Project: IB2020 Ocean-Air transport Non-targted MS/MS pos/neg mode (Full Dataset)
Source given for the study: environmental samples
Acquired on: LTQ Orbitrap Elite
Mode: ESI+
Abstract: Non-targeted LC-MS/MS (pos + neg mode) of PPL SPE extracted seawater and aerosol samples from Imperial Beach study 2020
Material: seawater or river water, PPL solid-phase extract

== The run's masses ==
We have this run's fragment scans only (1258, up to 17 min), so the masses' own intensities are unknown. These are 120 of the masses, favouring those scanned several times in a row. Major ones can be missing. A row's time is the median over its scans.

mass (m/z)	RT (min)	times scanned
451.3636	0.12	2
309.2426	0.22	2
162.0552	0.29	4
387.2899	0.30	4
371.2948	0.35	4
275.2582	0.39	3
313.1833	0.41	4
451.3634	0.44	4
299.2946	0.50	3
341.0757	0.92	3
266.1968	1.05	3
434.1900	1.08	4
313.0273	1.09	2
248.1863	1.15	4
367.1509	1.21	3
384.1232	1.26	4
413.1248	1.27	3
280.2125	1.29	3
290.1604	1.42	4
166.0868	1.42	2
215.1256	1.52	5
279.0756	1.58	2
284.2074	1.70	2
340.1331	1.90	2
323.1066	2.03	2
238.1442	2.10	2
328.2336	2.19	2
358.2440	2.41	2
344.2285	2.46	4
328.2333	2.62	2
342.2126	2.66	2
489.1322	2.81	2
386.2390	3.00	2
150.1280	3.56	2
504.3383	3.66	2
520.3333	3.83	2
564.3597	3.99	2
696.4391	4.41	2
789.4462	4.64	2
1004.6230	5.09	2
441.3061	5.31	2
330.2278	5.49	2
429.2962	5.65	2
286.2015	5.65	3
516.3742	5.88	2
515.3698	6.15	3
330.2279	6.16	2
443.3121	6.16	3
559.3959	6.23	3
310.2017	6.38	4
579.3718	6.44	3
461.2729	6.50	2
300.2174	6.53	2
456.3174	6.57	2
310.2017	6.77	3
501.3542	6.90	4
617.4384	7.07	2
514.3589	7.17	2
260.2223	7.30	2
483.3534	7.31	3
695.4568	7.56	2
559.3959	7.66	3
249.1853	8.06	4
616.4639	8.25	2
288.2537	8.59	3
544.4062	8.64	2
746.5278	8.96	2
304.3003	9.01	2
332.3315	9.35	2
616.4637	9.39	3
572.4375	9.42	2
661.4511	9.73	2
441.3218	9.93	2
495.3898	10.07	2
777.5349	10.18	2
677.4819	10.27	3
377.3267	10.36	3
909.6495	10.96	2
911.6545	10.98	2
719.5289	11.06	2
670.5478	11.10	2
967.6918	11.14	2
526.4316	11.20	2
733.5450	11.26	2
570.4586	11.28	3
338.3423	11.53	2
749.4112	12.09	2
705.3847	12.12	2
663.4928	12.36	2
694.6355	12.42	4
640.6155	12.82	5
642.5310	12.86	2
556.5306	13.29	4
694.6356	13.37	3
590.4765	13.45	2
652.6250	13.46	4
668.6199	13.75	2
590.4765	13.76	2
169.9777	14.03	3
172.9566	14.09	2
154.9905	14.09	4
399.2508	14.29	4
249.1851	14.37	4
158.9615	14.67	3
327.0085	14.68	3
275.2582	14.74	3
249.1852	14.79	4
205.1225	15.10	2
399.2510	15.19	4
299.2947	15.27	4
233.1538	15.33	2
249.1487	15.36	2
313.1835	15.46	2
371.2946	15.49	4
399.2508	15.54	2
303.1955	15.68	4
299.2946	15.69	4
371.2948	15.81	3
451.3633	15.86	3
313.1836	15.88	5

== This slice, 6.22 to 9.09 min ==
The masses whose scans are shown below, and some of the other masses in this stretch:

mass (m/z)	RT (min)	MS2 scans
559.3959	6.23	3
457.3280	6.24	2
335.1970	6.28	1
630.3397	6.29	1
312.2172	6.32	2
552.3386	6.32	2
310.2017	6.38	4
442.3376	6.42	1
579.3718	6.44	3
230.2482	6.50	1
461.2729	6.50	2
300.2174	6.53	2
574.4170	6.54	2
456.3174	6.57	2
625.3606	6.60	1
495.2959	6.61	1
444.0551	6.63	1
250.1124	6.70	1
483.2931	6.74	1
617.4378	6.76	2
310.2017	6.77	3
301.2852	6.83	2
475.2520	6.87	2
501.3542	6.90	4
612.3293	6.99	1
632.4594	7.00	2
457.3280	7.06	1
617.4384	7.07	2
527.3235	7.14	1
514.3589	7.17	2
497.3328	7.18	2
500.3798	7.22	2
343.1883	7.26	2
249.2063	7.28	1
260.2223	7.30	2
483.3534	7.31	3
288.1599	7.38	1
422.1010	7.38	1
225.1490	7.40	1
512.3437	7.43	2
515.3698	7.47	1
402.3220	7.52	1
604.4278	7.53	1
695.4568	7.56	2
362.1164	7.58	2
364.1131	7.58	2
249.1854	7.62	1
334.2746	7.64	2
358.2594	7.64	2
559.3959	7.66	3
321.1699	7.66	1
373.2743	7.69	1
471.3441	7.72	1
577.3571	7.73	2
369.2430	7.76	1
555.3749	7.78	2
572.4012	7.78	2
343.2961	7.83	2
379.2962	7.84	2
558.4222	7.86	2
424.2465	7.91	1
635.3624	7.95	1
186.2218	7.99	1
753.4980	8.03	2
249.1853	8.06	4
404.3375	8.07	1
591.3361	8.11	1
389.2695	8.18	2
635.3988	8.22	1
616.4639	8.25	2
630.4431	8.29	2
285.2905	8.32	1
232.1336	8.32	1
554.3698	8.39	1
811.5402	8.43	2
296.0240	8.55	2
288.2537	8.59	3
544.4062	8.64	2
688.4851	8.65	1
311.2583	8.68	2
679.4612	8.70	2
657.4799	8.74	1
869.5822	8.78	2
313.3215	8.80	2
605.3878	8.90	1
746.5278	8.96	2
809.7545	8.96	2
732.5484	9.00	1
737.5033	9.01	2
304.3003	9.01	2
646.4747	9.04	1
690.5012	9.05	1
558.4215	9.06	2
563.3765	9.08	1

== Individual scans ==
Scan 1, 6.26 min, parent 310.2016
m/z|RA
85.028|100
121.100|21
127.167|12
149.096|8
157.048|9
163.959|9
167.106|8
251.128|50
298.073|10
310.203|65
Peaks explained: 251.128 C14H19O4+, 157.048 C7H9O4+, 121.100 C9H13+, 85.028 C4H5O2+. Composition C17H28NO4+; not identified further. Confidence 0.99. Likely class: Fatty Acyls.

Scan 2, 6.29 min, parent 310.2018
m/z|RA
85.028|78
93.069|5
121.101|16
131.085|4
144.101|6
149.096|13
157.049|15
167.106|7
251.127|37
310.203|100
acylcarnitine; CAR 10:3; C17H27NO4; [M+H]+.

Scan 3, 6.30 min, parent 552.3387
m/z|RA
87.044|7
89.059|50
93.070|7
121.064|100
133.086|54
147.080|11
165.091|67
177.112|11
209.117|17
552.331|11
Assigned ions: 165.091 C10H13O2+, 133.086 C6H13O3+, 121.064 C8H9O+. [M+NH4]+ of C26H46O11, probably OCCOCCOCCOCCOCCOCCOCCOCCOCCOCCOc1ccccc1. Confidence 0.74. Likely class: Phenol ethers.
Ranked candidates for C26H46O11 [M+NH4]+: 74% OCCOCCOCCOCCOCCOCCOCCOCCOCCOCCOc1ccccc1 | 26% not listed

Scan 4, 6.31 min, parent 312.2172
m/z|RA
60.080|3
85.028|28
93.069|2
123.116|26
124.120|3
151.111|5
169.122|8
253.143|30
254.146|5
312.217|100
Fragment formulas: 253.143 C14H21O4+, 169.122 C10H17O2+, 123.116 C9H15+, 85.028 C4H5O2+. Lipid: CAR 10:2 (C17H29NO4, [M+H]+).

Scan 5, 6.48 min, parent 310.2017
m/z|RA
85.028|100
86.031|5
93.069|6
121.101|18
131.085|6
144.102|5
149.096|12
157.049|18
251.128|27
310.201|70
Fragment formulas: 251.128 C14H19O4+, 85.028 C4H5O2+. acylcarnitine; CAR 10:3; C17H27NO4; [M+H]+.

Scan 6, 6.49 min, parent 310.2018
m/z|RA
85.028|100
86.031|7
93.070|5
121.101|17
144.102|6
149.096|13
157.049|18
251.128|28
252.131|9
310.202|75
Fragments: 251.128 C14H19O4+, 157.049 C7H9O4+, 121.101 C9H13+, 85.028 C4H5O2+. Fragments are those of a acylcarnitine. Mass fits CAR 10:3, C17H27NO4, as [M+H]+.

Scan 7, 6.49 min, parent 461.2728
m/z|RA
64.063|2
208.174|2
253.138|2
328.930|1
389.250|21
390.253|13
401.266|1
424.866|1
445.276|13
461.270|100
Composition C21H42NaO9+; not identified further. This scan alone may not settle the call.

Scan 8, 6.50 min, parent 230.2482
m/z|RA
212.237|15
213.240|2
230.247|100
Likely formula C14H31NO ([M+H]+, ion C14H32NO+). Confidence 0.97.

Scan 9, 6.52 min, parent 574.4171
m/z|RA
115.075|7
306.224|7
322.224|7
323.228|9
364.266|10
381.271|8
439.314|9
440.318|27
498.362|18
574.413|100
Best ion formula, uncertain: C27H60NO11+. This scan alone may not settle the call. Confidence 0.82.

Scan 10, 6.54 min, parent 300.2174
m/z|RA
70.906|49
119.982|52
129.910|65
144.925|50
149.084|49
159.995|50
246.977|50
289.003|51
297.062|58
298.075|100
Composition C16H30NO4+; not identified further. This scan alone may not settle the call.

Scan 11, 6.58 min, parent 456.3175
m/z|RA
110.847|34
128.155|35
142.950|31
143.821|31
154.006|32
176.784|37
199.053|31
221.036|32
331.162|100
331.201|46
Composition C21H46NO9+; not identified further. This scan alone may not settle the call.

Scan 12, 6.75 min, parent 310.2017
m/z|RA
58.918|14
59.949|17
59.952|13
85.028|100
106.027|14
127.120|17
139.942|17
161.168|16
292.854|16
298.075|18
Best ion formula, uncertain: C17H28NO4+.

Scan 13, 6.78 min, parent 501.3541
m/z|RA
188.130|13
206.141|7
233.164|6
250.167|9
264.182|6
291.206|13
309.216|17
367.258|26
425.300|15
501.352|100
Unassigned.

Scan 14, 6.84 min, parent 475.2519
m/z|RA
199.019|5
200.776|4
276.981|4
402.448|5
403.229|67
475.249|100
Likely formula C21H40O10 ([M+Na]+, ion C21H40NaO10+). This scan alone may not settle the call. Confidence 0.78.

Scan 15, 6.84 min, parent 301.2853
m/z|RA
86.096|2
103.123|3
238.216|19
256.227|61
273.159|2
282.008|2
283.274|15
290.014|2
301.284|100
Peaks explained: 256.227 C15H30NO2+, 238.216 C15H28NO+. Likely formula C17H36N2O2 ([M+H]+, ion C17H37N2O2+). Confidence 0.88.

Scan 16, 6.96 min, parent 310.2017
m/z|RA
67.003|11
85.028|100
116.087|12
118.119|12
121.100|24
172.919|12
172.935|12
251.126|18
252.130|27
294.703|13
Composition C17H28NO4+; not identified further. This scan alone may not settle the call.

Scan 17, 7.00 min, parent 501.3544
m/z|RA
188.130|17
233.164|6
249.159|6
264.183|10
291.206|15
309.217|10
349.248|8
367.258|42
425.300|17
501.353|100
Unassigned.

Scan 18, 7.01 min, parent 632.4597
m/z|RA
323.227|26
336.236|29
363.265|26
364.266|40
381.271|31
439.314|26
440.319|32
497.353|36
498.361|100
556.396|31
Composition C30H66NO12+; not identified further. This scan alone may not settle the call.

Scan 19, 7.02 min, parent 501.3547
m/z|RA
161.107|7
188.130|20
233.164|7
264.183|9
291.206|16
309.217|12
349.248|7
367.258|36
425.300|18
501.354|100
By mass alone: 161.107 C10H13N2+.

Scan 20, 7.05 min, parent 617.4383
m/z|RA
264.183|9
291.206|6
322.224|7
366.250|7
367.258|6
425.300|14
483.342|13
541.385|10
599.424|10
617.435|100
Losses from the precursor: H2O to 599.424. Best ion formula, uncertain: C30H63O12+. The selected precursor is its M+2 isotope peak.

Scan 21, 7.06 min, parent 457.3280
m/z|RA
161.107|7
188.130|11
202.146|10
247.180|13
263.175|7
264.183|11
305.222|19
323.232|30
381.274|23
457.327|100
Fragment formulas: 381.274 C21H37N2O4+, 323.232 C18H31N2O3+, 247.180 C15H23N2O+, 161.107 C10H13N2+. Best ion formula, uncertain: C24H45N2O6+. Confidence 0.56.

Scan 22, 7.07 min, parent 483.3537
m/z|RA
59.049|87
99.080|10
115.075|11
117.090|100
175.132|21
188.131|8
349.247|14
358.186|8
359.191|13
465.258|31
Tentatively PPG (8), CC(O)COC(C)COC(C)COC(C)COC(C)COC(C)COC(C)COC(C)CO or a related isomer (C24H50O9, [M+H]+). Confidence 0.69. Likely class: Organooxygen compounds. This scan alone may not settle the call.
Ranked candidates for C24H50O9 [M+H]+: 42% PPG (8), CC(O)COC(C)COC(C)COC(C)COC(C)COC(C)COC(C)COC(C)CO | 17% CC(O)COC(C)COC(C)COC(C)COCC(C)OCC(C)OCC(C)OCC(C)O | 41% not listed

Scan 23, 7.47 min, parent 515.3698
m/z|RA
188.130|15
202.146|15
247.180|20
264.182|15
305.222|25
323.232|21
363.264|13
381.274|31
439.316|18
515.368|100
No annotation.

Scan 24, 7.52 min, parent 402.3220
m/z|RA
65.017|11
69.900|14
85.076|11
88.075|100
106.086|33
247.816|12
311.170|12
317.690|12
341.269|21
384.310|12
Losses from the precursor: H2O to 384.310. By mass alone: 106.086 C4H12NO2+, 88.075 C4H10NO+, 85.076 C4H9N2+. Candidate ion formulas, none certain: C22H44NO5+ 0.48.

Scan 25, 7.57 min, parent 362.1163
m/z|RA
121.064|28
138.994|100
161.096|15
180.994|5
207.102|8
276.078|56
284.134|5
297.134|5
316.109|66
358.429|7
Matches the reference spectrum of bezafibrate. Formula C19H20ClNO4, ion [M+H]+, structure CC(C)(Oc1ccc(CCNC(=O)c2ccc(Cl)cc2)cc1)C(=O)O. Belongs to Benzene and substituted derivatives.

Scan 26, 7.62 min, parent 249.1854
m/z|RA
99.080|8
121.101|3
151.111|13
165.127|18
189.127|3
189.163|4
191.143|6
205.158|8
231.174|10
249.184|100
Composition C16H25O2+; not identified further. Confidence 1.00.

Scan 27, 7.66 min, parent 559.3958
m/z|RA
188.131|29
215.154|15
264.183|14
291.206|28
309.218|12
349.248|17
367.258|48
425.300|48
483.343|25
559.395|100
Not annotated.

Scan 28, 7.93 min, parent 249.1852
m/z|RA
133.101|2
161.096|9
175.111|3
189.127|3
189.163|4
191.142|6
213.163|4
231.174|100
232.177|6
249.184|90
Assigned product ions: 231.174 C16H23O+, 191.142 C13H19O+, 161.096 C11H13O+. Likely formula C16H24O2 ([M+H]+, ion C16H25O2+). Confidence 0.98.
Ranked candidates for C16H24O2 [M+H]+: 13% CC1=C2CC3CC(CO)C(C)C2(CC1=O)C3(C)C | 8% CCCC1CCC2=C(CCC3(C)C2=CCC3O)O1 | 4% CC1(C)CCCC2(C)C1=CC(=O)C1(C)OCCC21 | 75% not listed

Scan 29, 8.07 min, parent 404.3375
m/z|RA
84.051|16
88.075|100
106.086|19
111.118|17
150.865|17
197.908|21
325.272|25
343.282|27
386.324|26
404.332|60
Peaks explained: 386.324 C22H44NO4+, 343.282 C20H39O4+, 325.272 C20H37O3+, 106.086 C4H12NO2+, 88.075 C4H10NO+. Likely formula C22H45NO5 ([M+H]+, ion C22H46NO5+). Confidence 0.75.

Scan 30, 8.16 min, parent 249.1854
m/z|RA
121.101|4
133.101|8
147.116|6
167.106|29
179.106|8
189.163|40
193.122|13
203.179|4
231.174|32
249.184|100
Assigned product ions: 231.174 C16H23O+, 193.122 C12H17O2+, 189.163 C14H21+, 167.106 C10H15O2+. Likely formula C16H24O2 ([M+H]+, ion C16H25O2+). Confidence 0.91.

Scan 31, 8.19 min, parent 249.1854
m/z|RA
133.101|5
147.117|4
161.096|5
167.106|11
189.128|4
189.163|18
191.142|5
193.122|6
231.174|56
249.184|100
Peaks explained: 231.174 C16H23O+, 189.163 C14H21+, 167.106 C10H15O2+. Likely formula C16H24O2 ([M+H]+, ion C16H25O2+). Confidence 0.90.

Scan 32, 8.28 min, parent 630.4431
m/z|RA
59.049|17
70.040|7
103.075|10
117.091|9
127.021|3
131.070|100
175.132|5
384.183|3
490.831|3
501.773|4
Fragments: 131.070 C6H11O3+, 117.091 C6H13O2+, 103.075 C5H11O2+, 59.049 C3H7O+. Likely formula C30H60O12 ([M+NH4]+, ion C30H64NO12+). Confidence 0.93.
Ranked candidates for C30H60O12 [M+NH4]+: 11% CC(O)COC(C)COC(C)COC(C)COC(C)COC(C)COC(C)COC(C)COC(C)COC(C)C(=O)O (in silico) | 4% CC(O)COC(C)COC(C)COC(C)COC(C)COC(C)COC(C)COC(C)COC(C)COCCC(=O)O | 85% not listed

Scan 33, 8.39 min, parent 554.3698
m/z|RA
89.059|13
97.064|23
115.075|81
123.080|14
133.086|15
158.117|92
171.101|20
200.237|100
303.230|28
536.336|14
Fragments: 303.230 C20H31O2+, 200.237 C13H30N+, 158.117 C8H16NO2+, 115.075 C6H11O2+. Likely formula C30H51NO8 ([M+H]+, ion C30H52NO8+). Confidence 0.78.
Ranked candidates for C30H51NO8 [M+H]+: 12% CCC1OC(=O)CC(O)C(C)C(OC2OC(C)CC(N(C)C)C2O)C(C)CC(C)C(=O)C=CC2(C)OC2C1C | 7% Izenamicin B2, CCC1OC(=O)CC(O)C(C)C(OC2OC(C)CC(N(C)C)C2O)C(C)CC(C)C(=O)C=CC(C)=CC1CO | 4% CCC1OC(=O)C(C)=CC(C)C(OC2OC(C)CC(N(C)C)C2O)C(C)(OC)CC(C)C(=O)C(C)=CC1(C)O | 3% CCC1OC(=O)C(C)C(O)C(C)C(OC2OC(C)CC(N(C)C)C2O)C(C)(OC)CC(C)=C2OC1(C)C=C2C | 74% not listed

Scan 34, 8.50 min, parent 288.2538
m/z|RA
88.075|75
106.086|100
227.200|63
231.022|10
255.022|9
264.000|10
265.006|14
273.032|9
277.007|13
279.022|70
Tentatively Lauryl diethanolamide, CCCCCCCCCCCC(=O)N(CCO)CCO or a related isomer (C16H33NO3, [M+H]+). This scan alone may not settle the call. Confidence 0.54.

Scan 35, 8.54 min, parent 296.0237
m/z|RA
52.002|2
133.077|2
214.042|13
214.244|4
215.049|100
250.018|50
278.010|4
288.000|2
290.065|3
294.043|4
Losses from the precursor: CH2O2 to 250.018. Fragment formulas: 250.018 C13H10Cl2N+, 214.042 C13H9ClN+. [M+H]+ of C14H11Cl2NO2, probably Diclofenac, O=C(O)Cc1ccccc1Nc1c(Cl)cccc1Cl. Confidence 0.79. Likely class: Benzene and substituted derivatives.
Ranked candidates for C14H11Cl2NO2 [M+H]+: 79% Diclofenac, O=C(O)Cc1ccccc1Nc1c(Cl)cccc1Cl | 5% 2-[3-amino-2-(2,6-dichlorophenyl)phenyl]acetic acid, Nc1cccc(CC(=O)O)c1-c1c(Cl)cccc1Cl | 16% not listed

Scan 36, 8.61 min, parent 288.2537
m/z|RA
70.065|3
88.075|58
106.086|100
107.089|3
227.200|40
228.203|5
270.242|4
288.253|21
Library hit: Lauryl diethanolamide; C16H33NO3; [M+H]+; CCCCCCCCCCCC(=O)N(CCO)CCO. Chain isomers are possible. Belongs to Lipids and lipid-like molecules > Fatty Acyls.

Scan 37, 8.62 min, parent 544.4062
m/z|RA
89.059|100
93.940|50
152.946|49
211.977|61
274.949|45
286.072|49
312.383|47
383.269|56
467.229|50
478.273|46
Composition C26H58NO10+; not identified further. This scan alone may not settle the call.

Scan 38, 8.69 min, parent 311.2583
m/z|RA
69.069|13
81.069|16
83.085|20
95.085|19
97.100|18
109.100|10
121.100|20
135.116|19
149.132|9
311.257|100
Assigned product ions: 121.100 C9H13+, 83.085 C6H11+. Likely formula C19H36O4 ([M+H-H2O]+, ion C19H35O3+). Confidence 0.88. Likely class: Glycerolipids.

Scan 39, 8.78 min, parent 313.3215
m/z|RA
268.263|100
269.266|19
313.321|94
Losses from the precursor: C2H7N to 268.263. [M+H]+ of C19H40N2O; probably N-[3-(dimethylamino)propyl]tetradecanamide, CCCCCCCCCCCCCC(=O)NCCCN(C)C or a near isomer. Confidence 0.81. Likely class: Fatty Acyls.

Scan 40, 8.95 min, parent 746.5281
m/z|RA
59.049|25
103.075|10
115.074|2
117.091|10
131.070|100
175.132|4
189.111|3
Assigned ions: 131.070 C6H11O3+, 117.091 C6H13O2+, 103.075 C5H11O2+, 59.049 C3H7O+. Likely formula C36H72O14 ([M+NH4]+, ion C36H76NO14+). Confidence 0.94. Likely class: Organooxygen compounds.
Ranked candidates for C36H72O14 [M+NH4]+: 16% CC(O)COC(C)COC(C)COC(C)COC(C)COC(C)COC(C)COC(C)COC(C)COC(C)COC(C)COCCC(=O)O | 84% not listed

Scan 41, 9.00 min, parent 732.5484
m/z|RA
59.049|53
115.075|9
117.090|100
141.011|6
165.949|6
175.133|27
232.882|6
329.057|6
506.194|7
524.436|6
[M+NH4]+ of C36H74O13, probably PPG (12), CC(O)COC(C)COC(C)COC(C)COC(C)COC(C)COC(C)COC(C)COC(C)COC(C)COC(C)COC(C)CO. Confidence 0.78. Likely class: Organooxygen compounds. This scan alone may not settle the call.
Ranked candidates for C36H74O13 [M+NH4]+: 78% PPG (12), CC(O)COC(C)COC(C)COC(C)COC(C)COC(C)COC(C)COC(C)COC(C)COC(C)COC(C)COC(C)CO | 22% not listed

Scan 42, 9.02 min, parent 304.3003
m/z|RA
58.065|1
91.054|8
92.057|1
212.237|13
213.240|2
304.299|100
Assigned ions: 212.237 C14H30N+, 91.054 C7H7+, 58.065 C3H8N+. [M]+ of C21H38N: Benzododecinium, CCCCCCCCCCCC[N+](C)(C)Cc1ccccc1, or an isomer much like it. Confidence 0.93. Likely class: Benzene and substituted derivatives.

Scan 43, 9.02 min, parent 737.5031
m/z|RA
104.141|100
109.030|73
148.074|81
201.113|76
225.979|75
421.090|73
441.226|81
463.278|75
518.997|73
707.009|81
Elutes with scan 41, and together they fit one molecule, C36H74O13, as [M+NH4]+ there and [M+Na]+ here. The ion is then C36H74NaO13+.

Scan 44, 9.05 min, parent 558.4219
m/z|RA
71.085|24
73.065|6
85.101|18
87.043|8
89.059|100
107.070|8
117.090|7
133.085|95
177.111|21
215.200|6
Assigned product ions: 177.111 C8H17O4+, 133.085 C6H13O3+, 89.059 C4H9O2+, 71.085 C5H11+. [M+NH4]+ of C27H56O10; best candidate, uncertain: CCCCCCCCCOCCOCCOCCOCCOCCOCCOCCOCCOCCO. Confidence 0.54. Likely class: Organooxygen compounds.
Ranked candidates for C27H56O10 [M+NH4]+: 54% CCCCCCCCCOCCOCCOCCOCCOCCOCCOCCOCCOCCO | 46% not listed

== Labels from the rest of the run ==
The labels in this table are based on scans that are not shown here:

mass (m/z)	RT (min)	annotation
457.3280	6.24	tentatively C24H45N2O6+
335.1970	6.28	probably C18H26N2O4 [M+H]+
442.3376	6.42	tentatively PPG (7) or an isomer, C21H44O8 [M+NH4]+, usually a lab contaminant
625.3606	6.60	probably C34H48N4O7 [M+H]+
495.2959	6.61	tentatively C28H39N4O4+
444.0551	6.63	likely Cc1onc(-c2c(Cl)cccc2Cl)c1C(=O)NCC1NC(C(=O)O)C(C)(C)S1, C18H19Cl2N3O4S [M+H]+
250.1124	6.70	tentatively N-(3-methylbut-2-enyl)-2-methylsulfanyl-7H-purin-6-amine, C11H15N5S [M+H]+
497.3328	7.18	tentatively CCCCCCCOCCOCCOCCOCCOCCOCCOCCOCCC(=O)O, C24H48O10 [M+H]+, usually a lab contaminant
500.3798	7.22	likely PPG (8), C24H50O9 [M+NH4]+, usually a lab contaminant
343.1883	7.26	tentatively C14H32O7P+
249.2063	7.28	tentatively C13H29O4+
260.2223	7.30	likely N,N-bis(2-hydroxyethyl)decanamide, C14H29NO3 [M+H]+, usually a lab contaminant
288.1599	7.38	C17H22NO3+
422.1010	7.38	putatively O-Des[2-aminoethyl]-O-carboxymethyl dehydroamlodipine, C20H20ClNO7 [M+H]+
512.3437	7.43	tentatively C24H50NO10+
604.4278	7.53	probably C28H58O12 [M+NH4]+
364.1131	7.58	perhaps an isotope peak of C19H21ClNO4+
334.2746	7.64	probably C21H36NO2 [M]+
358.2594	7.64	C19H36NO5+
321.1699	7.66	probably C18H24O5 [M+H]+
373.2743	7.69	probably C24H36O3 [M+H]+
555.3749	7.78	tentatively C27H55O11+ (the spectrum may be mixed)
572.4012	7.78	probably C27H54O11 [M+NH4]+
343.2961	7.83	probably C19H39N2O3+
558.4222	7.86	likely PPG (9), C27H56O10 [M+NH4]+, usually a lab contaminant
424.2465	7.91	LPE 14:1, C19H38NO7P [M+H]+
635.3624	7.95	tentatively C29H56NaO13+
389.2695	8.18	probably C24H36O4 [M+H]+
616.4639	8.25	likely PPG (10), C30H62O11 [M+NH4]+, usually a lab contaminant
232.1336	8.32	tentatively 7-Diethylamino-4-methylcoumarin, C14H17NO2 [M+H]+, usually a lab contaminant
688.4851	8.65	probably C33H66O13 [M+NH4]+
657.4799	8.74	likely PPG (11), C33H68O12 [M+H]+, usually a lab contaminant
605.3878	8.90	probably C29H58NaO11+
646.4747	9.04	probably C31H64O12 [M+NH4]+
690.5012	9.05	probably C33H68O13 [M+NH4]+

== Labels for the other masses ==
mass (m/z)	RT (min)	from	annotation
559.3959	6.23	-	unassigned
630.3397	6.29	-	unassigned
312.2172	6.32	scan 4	CAR 10:2, C17H29NO4 [M+H]+
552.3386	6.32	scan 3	likely OCCOCCOCCOCCOCCOCCOCCOCCOCCOCCOc1ccccc1, C26H46O11 [M+NH4]+, usually a lab contaminant
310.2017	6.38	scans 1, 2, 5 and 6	CAR 10:3, C17H27NO4 [M+H]+
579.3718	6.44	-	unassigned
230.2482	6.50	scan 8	probably C14H31NO [M+H]+
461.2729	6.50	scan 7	probably C21H42NaO9+
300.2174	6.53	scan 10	probably C16H30NO4+
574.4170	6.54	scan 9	tentatively C27H60NO11+
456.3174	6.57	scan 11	probably C21H46NO9+
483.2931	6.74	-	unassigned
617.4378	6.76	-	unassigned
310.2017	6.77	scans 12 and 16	tentatively C17H28NO4+
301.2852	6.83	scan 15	probably C17H36N2O2 [M+H]+
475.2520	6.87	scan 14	probably C21H40O10 [M+Na]+
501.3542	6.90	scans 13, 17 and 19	unassigned
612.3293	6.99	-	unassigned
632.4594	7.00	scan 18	probably C30H66NO12+
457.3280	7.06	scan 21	tentatively C24H45N2O6+
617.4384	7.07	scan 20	perhaps an isotope peak of C30H63O12+
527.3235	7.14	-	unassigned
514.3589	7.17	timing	probably [M+NH4]+ of the molecule that gives 497.3328 (tentatively CCCCCCCOCCOCCOCCOCCOCCOCCOCCOCCC(=O)O), usually a lab contaminant
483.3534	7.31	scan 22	tentatively PPG (8) or an isomer, C24H50O9 [M+H]+, usually a lab contaminant
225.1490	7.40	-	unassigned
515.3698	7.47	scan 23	unassigned
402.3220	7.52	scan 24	unassigned
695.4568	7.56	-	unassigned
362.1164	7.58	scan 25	putatively bezafibrate, C19H20ClNO4 [M+H]+
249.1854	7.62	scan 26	C16H25O2+
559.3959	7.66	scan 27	unassigned
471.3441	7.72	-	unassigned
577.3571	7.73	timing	probably [M+Na]+ of the molecule that gives 572.4012 (C27H54O11)
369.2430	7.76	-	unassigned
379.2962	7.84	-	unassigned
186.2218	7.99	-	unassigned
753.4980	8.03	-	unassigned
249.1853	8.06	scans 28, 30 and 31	probably C16H24O2 [M+H]+
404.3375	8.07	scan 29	probably C22H45NO5 [M+H]+
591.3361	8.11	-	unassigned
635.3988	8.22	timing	probably [M+Na]+ of the molecule that gives 630.4431 (C30H60O12)
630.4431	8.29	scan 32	probably C30H60O12 [M+NH4]+
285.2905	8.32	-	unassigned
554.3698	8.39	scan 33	probably C30H51NO8 [M+H]+
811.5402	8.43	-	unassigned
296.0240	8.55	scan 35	likely Diclofenac, C14H11Cl2NO2 [M+H]+
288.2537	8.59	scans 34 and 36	putatively Lauryl diethanolamide or an isomer, C16H33NO3 [M+H]+, usually a lab contaminant
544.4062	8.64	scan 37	probably C26H58NO10+
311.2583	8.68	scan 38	probably C19H36O4 [M+H-H2O]+
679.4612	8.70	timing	probably [M+Na]+ of the molecule that gives 657.4799 (likely PPG (11)), usually a lab contaminant
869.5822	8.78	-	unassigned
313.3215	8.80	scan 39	likely N-[3-(dimethylamino)propyl]tetradecanamide or an isomer, C19H40N2O [M+H]+, usually a lab contaminant
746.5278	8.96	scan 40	probably C36H72O14 [M+NH4]+
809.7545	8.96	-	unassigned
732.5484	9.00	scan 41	likely PPG (12), C36H74O13 [M+NH4]+, usually a lab contaminant
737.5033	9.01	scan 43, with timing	probably [M+Na]+ of the molecule that gives 732.5484 (likely PPG (12)), usually a lab contaminant
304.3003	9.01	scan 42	Benzododecinium or an isomer, C21H38N [M]+, usually a lab contaminant
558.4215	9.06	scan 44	tentatively CCCCCCCCCOCCOCCOCCOCCOCCOCCOCCOCCOCCO, C27H56O10 [M+NH4]+, usually a lab contaminant
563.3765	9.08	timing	probably [M+Na]+ of the molecule that gives 558.4215 (tentatively CCCCCCCCCOCCOCCOCCOCCOCCOCCOCCOCCOCCO), usually a lab contaminant

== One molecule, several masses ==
- At 7.18 min, 2 masses probably come from one molecule, tentatively CCCCCCCOCCOCCOCCOCCOCCOCCOCCOCCC(=O)O (C24H48O10), usually a lab contaminant: 497.3328 [M+H]+ and 514.3589 [M+NH4]+.
- At 7.78 min, 2 masses probably come from one molecule, C27H54O11: 572.4012 [M+NH4]+ and 577.3571 [M+Na]+.
- At 8.29 min, 2 masses probably come from one molecule, C30H60O12: 630.4431 [M+NH4]+ and 635.3988 [M+Na]+.
- At 8.74 min, 2 masses probably come from one molecule, likely PPG (11) (C33H68O12), usually a lab contaminant: 657.4799 [M+H]+ and 679.4612 [M+Na]+.
- At 9.00 min, 2 masses probably come from one molecule, likely PPG (12) (C36H74O13), usually a lab contaminant: 732.5484 [M+NH4]+ and 737.5033 [M+Na]+.
- At 9.06 min, 2 masses probably come from one molecule, tentatively CCCCCCCCCOCCOCCOCCOCCOCCOCCOCCOCCOCCO (C27H56O10), usually a lab contaminant: 558.4215 [M+NH4]+ and 563.3765 [M+Na]+.